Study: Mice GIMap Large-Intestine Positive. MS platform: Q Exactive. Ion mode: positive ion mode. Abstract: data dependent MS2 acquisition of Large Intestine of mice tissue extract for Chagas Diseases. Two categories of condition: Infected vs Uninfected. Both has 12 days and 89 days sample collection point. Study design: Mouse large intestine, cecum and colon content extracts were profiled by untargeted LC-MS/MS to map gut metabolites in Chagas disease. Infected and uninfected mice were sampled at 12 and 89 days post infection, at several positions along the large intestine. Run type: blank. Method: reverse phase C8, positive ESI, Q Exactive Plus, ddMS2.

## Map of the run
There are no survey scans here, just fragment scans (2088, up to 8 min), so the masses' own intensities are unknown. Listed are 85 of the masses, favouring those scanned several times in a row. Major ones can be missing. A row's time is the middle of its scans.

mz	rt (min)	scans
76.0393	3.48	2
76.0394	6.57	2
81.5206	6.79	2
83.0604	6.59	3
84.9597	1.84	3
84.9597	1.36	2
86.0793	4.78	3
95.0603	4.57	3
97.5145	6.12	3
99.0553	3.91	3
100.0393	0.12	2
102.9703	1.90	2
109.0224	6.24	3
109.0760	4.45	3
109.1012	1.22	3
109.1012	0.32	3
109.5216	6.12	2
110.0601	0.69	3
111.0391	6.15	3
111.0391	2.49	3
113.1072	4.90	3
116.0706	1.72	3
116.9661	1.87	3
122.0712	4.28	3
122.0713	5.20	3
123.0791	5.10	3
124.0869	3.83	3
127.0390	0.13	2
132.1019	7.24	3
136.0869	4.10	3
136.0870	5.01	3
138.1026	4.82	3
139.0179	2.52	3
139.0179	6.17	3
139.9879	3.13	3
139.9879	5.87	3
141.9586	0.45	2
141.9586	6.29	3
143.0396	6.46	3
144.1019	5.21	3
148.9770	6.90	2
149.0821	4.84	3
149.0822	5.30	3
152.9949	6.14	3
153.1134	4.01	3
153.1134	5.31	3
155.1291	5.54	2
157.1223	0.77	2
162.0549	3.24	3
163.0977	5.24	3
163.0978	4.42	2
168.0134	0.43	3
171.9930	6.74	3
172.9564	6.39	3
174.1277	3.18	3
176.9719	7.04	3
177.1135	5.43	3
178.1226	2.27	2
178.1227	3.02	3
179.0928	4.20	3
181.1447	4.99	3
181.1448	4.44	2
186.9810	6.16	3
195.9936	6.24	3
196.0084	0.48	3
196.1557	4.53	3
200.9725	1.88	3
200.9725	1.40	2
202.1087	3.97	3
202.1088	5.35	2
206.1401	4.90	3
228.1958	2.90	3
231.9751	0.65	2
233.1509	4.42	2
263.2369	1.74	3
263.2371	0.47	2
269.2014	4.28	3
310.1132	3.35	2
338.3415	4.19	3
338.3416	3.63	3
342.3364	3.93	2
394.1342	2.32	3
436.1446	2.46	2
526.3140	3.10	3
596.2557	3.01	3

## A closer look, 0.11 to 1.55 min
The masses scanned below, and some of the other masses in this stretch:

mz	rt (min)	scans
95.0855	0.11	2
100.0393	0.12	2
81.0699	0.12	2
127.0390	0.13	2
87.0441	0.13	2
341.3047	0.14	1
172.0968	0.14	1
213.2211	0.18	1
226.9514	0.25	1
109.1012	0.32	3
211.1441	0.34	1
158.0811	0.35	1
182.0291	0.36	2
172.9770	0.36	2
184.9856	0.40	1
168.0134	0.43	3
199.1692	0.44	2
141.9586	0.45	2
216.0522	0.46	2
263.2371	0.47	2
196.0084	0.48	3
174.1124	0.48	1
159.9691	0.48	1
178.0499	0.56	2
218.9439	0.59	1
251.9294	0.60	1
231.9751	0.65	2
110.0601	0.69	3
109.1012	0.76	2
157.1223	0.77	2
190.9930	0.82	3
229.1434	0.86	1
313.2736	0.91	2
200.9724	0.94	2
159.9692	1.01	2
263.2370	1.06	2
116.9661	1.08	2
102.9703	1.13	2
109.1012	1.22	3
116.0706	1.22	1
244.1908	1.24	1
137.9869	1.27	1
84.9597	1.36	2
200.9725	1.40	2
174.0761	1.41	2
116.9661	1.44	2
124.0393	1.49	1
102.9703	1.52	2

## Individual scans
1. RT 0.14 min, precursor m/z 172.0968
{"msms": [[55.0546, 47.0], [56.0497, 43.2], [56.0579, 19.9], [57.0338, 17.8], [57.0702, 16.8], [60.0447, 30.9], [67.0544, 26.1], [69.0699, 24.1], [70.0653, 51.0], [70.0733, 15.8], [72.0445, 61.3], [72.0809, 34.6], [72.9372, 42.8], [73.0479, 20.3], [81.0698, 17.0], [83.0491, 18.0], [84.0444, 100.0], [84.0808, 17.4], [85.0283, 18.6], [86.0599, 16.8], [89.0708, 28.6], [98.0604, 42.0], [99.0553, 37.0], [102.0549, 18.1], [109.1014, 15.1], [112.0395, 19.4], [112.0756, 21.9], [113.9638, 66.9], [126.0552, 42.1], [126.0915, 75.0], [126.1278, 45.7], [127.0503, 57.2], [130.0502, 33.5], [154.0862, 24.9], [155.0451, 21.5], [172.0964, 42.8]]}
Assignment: Ion C8H14NO3+, likely [M+H]+ of C8H13NO3; structure open. Estimated probability 0.78.
Fragment ions:
m/z 55.0546 C4H7+
m/z 56.0497 C3H6N+
m/z 57.0338 C3H5O+
m/z 57.0702 C4H9+
m/z 60.0447 C2H6NO+
m/z 67.0544 C5H7+
m/z 69.0699 C5H9+
m/z 70.0653 C4H8N+
m/z 72.0445 C3H6NO+
m/z 72.0809 C4H10N+
m/z 81.0698 C6H9+ (C2H5NO3 lost)
m/z 83.0491 C5H7O+ (C3H7NO2 lost)
m/z 84.0444 C4H6NO+ (C4H8O2 lost)
m/z 84.0808 C5H10N+ (C3H4O3 lost)
m/z 85.0283 C4H5O2+ (C4H9NO lost)
m/z 86.0599 C4H8NO+ (C4H6O2 lost)
m/z 98.0604 C5H8NO+ (C3H6O2 lost)
m/z 102.0549 C4H8NO2+ (C4H6O lost)
m/z 112.0395 C5H6NO2+ (C3H8O lost)
m/z 112.0756 C6H10NO+ (C2H4O2 lost)
m/z 126.0552 C6H8NO2+ (C2H6O lost)
m/z 126.0915 C7H12NO+ (CH2O2 lost)
m/z 130.0502 C5H8NO3+ (C3H6 lost)
m/z 154.0862 C8H12NO2+ (H2O lost)
m/z 172.0964 precursor

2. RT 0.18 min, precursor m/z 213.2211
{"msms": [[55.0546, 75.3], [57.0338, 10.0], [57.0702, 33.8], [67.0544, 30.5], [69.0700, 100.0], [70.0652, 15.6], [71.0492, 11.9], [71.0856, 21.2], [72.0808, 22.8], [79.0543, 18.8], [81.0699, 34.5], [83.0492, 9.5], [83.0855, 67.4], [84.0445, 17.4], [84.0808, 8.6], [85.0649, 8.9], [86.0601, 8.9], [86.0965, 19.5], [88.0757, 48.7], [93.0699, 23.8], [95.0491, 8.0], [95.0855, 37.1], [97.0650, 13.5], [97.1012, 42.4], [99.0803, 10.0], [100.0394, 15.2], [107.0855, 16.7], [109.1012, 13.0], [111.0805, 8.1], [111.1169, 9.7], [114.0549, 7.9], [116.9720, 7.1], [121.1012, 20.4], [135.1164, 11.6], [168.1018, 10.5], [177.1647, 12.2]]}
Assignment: By mass alone: 111.1169 C8H15+, 99.0803 C6H11O+, 97.1012 C7H13+, 85.0649 C5H9O+, 83.0855 C6H11+, 71.0856 C5H11+, 71.0492 C4H7O+, 69.0700 C5H9+, 57.0702 C4H9+, 57.0338 C3H5O+, 55.0546 C4H7+.

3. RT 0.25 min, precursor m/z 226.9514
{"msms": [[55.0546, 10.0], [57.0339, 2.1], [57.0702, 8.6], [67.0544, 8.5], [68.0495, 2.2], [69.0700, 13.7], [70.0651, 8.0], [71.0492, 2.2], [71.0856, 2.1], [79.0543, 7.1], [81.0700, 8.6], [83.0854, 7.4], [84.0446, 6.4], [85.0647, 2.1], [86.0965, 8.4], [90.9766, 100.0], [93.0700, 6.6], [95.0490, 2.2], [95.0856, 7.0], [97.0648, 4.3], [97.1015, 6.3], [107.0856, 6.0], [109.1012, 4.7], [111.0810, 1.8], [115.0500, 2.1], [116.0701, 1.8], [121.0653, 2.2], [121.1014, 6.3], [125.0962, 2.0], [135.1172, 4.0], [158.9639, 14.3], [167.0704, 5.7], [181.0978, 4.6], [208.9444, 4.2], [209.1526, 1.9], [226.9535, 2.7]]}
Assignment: No confident match or formula.

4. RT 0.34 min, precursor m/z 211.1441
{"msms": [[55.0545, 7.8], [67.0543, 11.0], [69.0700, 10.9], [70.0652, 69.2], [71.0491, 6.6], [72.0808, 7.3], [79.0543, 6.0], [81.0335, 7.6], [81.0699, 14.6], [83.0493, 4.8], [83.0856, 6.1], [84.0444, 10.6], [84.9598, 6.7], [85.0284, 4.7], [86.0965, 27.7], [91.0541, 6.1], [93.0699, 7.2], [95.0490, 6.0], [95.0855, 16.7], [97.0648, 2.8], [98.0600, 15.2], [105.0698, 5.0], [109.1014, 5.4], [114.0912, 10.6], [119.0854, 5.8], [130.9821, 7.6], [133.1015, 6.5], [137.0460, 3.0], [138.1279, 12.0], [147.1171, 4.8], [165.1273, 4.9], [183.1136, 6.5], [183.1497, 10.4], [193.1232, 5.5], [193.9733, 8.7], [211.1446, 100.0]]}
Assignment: [M+H]+ of C11H18N2O2; probably Cyclo(proline-leucine), CC(C)CC1NC(=O)C2CCCN2C1=O or a near isomer. Estimated probability 0.82. Likely class: Carboxylic acids and derivatives.
Candidates for C11H18N2O2 [M+H]+, with the chance of each:
Cyclo(proline-leucine), CC(C)CC1NC(=O)C2CCCN2C1=O (48%)
other (52%)
Fragment ions:
m/z 55.0545 C4H7+
m/z 67.0543 C5H7+
m/z 69.0700 C5H9+
m/z 70.0652 C4H8N+
m/z 71.0491 C4H7O+
m/z 72.0808 C4H10N+
m/z 79.0543 C6H7+
m/z 81.0335 C5H5O+
m/z 81.0699 C6H9+
m/z 83.0493 C5H7O+
m/z 83.0856 C6H11+
m/z 84.0444 C4H6NO+
m/z 85.0284 C4H5O2+
m/z 86.0965 C5H12N+
m/z 91.0541 C7H7+
m/z 93.0699 C7H9+
m/z 95.0490 C6H7O+
m/z 95.0855 C7H11+
m/z 97.0648 C6H9O+
m/z 98.0600 C5H8NO+
m/z 105.0698 C8H9+
m/z 109.1014 C8H13+
m/z 114.0912 C6H12NO+ (C5H7NO lost)
m/z 119.0854 C9H11+ (C2H8N2O2 lost)
m/z 133.1015 C10H13+ (CH6N2O2 lost)
m/z 138.1279 C9H16N+ (C2H3NO2 lost)
m/z 183.1136 C9H15N2O2+ (C2H4 lost)
m/z 183.1497 C10H19N2O+ (CO lost)
m/z 211.1446 precursor

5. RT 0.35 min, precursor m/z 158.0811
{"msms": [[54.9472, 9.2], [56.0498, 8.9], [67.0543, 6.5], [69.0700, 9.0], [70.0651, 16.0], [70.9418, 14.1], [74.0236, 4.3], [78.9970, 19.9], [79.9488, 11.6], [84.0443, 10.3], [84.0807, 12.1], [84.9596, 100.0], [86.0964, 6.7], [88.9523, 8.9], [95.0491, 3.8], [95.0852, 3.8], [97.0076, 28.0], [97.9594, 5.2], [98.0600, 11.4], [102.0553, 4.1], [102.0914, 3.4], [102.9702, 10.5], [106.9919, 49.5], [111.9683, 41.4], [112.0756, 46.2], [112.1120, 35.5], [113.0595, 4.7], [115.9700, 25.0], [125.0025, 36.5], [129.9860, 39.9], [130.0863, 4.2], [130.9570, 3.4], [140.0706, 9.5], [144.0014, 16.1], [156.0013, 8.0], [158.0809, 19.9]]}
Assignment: Tentative composition C7H12NO3+. Some main peaks are unassigned, so the spectrum may be mixed.

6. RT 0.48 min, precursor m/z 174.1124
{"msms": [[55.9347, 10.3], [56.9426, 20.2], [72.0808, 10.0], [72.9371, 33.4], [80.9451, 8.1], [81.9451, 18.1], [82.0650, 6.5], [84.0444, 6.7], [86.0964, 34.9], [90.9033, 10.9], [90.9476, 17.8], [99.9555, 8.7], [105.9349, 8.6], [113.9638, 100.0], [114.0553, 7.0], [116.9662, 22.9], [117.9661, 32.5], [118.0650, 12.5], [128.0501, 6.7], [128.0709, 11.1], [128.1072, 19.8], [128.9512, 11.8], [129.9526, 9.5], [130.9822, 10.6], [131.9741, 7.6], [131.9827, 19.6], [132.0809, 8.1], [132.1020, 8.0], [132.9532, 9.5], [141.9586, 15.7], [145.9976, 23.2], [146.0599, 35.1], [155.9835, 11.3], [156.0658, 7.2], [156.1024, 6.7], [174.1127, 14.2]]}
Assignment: The ion is C8H16NO3+. Some main peaks are unassigned, so the spectrum may be mixed.

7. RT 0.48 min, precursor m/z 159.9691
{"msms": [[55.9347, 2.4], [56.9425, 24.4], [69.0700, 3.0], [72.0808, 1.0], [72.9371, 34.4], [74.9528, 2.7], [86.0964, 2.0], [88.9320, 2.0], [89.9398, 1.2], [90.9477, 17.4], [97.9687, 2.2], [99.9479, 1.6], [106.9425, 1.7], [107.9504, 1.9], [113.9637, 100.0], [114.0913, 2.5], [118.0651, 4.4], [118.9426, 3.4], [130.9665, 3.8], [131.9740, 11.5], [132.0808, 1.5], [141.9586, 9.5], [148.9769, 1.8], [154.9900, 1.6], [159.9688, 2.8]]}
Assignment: Likely inorganic or metal-containing ion. Estimated probability 0.80.

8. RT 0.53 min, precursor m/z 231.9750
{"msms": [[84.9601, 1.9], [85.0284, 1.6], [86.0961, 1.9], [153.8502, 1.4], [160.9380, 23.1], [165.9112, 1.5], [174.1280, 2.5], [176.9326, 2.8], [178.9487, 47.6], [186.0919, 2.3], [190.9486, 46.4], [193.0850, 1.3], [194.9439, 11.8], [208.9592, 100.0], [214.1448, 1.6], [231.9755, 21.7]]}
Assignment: Likely inorganic or metal-containing ion. Estimated probability 0.80.

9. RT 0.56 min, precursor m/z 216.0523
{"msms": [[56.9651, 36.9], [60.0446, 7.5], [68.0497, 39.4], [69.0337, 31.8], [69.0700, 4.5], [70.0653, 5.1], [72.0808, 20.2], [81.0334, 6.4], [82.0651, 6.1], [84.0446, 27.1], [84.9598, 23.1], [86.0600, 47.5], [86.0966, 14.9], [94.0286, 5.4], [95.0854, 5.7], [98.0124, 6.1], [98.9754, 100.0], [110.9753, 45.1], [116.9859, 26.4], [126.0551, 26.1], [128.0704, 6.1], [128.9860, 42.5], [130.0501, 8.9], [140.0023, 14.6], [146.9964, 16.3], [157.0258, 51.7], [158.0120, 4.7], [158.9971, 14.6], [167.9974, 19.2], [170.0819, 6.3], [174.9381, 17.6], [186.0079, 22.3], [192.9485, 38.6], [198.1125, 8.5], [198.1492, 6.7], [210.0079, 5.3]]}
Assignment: By mass alone: 130.0501 C5H8NO3+, 128.0704 C6H10NO2+, 126.0551 C6H8NO2+, 94.0286 C5H4NO+, 86.0600 C4H8NO+, 84.0446 C4H6NO+, 82.0651 C5H8N+, 81.0334 C5H5O+, 72.0808 C4H10N+, 70.0653 C4H8N+, 69.0337 C4H5O+, 68.0497 C4H6N+, 60.0446 C2H6NO+. Possible markers: 84.0446 (glutamate or glutamine fragment).

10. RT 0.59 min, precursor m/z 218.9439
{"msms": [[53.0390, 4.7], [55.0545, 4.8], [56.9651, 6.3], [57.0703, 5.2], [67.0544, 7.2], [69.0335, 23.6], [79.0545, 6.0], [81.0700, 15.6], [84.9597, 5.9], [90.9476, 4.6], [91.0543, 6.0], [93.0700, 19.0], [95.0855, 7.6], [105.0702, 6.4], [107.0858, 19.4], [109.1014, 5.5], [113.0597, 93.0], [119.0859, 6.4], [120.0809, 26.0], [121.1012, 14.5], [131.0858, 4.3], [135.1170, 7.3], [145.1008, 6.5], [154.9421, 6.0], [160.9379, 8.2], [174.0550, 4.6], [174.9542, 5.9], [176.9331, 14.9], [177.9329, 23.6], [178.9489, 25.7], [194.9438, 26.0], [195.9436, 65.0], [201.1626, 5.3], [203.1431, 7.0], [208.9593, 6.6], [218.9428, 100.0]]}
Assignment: Neutral losses: C2H2O to 176.9331.

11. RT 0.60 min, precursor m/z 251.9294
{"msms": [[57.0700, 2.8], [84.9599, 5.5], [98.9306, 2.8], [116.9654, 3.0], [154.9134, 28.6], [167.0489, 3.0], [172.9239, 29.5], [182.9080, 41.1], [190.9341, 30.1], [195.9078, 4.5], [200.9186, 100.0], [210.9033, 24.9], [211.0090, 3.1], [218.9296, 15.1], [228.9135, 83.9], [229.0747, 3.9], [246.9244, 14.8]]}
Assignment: Likely inorganic or metal-containing ion. Estimated probability 0.80.

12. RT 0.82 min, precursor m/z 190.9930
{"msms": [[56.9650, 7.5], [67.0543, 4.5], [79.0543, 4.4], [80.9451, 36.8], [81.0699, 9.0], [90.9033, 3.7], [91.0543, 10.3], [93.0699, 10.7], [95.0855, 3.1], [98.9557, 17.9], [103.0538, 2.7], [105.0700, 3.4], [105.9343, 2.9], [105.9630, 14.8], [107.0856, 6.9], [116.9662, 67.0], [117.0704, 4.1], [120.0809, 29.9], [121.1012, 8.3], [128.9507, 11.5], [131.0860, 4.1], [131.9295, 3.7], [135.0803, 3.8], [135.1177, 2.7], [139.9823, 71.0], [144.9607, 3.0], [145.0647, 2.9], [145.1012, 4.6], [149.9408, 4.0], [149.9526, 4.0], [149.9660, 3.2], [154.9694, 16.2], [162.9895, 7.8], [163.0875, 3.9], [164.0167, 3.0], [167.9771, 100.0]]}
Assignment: Likely inorganic or metal-containing ion. Estimated probability 0.80.

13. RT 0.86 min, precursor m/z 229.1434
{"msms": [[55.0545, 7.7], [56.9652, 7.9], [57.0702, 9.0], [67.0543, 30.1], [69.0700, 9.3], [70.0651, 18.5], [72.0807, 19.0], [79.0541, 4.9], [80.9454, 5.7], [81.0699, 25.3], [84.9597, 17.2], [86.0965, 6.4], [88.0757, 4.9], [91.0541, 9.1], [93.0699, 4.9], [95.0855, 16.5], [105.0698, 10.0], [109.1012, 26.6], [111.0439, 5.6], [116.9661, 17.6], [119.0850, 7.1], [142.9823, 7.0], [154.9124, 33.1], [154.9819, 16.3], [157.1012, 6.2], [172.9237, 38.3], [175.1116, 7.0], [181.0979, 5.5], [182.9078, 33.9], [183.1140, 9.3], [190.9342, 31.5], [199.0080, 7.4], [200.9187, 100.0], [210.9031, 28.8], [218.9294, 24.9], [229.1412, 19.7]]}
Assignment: By mass alone: 111.0439 C6H7O2+, 109.1012 C8H13+, 95.0855 C7H11+, 86.0965 C5H12N+, 81.0699 C6H9+, 72.0807 C4H10N+, 70.0651 C4H8N+, 69.0700 C5H9+, 67.0543 C5H7+, 57.0702 C4H9+, 55.0545 C4H7+. Possible markers: 70.0651 (proline immonium).

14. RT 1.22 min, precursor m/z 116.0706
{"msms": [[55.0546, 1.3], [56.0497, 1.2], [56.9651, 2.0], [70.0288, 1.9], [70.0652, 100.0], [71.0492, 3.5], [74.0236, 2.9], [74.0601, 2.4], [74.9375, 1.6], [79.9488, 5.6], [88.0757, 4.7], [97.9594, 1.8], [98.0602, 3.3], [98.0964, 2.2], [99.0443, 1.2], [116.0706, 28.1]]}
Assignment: Tentatively Proline, O=C(O)C1CCCN1 (C5H9NO2, [M+H]+). Estimated probability 0.70. Likely class: Carboxylic acids and derivatives.
Candidates for C5H9NO2 [M+H]+, with the chance of each:
Proline, O=C(O)C1CCCN1 (70%)
other (30%)
Fragment ions:
m/z 70.0652 C4H8N+ (CH2O2 lost)
m/z 88.0757 C4H10NO+ (CO lost)
m/z 116.0706 precursor

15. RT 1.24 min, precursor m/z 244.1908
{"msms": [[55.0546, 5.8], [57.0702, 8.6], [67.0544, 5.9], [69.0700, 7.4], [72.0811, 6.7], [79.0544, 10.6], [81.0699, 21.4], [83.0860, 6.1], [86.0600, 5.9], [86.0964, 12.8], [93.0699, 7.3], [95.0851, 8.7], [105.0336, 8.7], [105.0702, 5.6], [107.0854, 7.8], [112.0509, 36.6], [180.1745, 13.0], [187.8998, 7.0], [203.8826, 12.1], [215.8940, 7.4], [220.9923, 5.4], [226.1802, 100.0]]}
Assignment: Ion C13H26NO3+, likely [M+H]+ of C13H25NO3; structure open. Estimated probability 0.79.
Fragment ions:
m/z 55.0546 C4H7+
m/z 57.0702 C4H9+
m/z 67.0544 C5H7+
m/z 69.0700 C5H9+
m/z 72.0811 C4H10N+
m/z 79.0544 C6H7+
m/z 81.0699 C6H9+
m/z 83.0860 C6H11+
m/z 86.0600 C4H8NO+
m/z 86.0964 C5H12N+
m/z 93.0699 C7H9+
m/z 95.0851 C7H11+
m/z 105.0336 C7H5O+
m/z 105.0702 C8H9+
m/z 107.0854 C8H11+
m/z 180.1745 C12H22N+ (CH2O2 + H2O lost)
m/z 226.1802 C13H24NO2+ (H2O lost)

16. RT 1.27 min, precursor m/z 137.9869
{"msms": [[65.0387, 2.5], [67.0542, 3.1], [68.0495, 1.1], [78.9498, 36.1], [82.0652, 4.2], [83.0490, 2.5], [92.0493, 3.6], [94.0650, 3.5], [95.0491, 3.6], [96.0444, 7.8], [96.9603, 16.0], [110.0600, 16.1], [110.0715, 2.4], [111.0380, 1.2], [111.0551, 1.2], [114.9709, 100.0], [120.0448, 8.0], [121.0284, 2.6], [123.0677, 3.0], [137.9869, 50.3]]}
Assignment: Reads as iron adduct ion (FeC4H6N2+). Estimated probability 0.97.

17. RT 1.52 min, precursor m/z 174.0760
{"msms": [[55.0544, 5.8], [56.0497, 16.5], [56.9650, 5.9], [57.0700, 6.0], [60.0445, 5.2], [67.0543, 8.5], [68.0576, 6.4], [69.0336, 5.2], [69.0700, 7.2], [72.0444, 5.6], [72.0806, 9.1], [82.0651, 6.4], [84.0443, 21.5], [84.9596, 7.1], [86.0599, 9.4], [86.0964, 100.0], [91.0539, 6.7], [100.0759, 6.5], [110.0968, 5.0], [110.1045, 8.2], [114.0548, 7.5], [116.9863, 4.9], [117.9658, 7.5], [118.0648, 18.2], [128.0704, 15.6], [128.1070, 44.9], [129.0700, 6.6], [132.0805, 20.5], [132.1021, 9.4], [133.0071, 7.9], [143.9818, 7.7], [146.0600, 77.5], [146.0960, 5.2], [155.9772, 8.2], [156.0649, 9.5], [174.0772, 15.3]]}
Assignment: The ion is C7H12NO4+. A better scan would help confirm this.

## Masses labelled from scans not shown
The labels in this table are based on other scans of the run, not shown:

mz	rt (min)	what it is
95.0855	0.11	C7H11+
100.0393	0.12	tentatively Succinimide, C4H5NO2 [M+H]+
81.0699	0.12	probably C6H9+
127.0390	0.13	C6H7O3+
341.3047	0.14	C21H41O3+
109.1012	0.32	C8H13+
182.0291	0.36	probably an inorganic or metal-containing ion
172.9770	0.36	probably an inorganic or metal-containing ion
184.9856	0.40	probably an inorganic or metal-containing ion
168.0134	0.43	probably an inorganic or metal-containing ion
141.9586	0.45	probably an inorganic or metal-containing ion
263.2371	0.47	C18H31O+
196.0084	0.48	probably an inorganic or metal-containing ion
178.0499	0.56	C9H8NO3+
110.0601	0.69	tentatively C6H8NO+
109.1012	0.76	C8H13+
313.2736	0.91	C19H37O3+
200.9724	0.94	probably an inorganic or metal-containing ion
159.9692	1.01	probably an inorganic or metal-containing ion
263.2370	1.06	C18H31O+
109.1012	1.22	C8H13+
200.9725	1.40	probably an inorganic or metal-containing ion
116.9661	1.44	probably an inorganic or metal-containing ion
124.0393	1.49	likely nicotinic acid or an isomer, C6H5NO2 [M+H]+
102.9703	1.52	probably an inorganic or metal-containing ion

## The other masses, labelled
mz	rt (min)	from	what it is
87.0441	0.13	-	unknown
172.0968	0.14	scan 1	probably C8H13NO3 [M+H]+
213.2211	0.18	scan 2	unknown
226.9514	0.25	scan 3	unknown
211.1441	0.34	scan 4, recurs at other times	likely Cyclo(proline-leucine) or an isomer, C11H18N2O2 [M+H]+ (perhaps background, or a peak's tail)
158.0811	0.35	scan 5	tentatively C7H12NO3+ (the spectrum may be mixed)
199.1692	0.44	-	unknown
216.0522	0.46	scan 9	unknown
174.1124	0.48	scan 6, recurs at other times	probably C8H16NO3+ (the spectrum may be mixed) (perhaps background, or a peak's tail)
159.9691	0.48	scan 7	probably an inorganic or metal-containing ion
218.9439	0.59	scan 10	unknown
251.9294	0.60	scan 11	probably an inorganic or metal-containing ion
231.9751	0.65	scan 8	probably an inorganic or metal-containing ion
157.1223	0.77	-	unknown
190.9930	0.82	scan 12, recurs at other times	probably an inorganic or metal-containing ion (perhaps background, or a peak's tail)
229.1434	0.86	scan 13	unknown
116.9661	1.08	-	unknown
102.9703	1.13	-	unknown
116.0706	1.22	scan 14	tentatively Proline, C5H9NO2 [M+H]+
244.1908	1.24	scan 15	probably C13H25NO3 [M+H]+
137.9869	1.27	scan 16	probably an iron adduct ion
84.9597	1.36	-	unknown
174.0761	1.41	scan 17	probably C7H12NO4+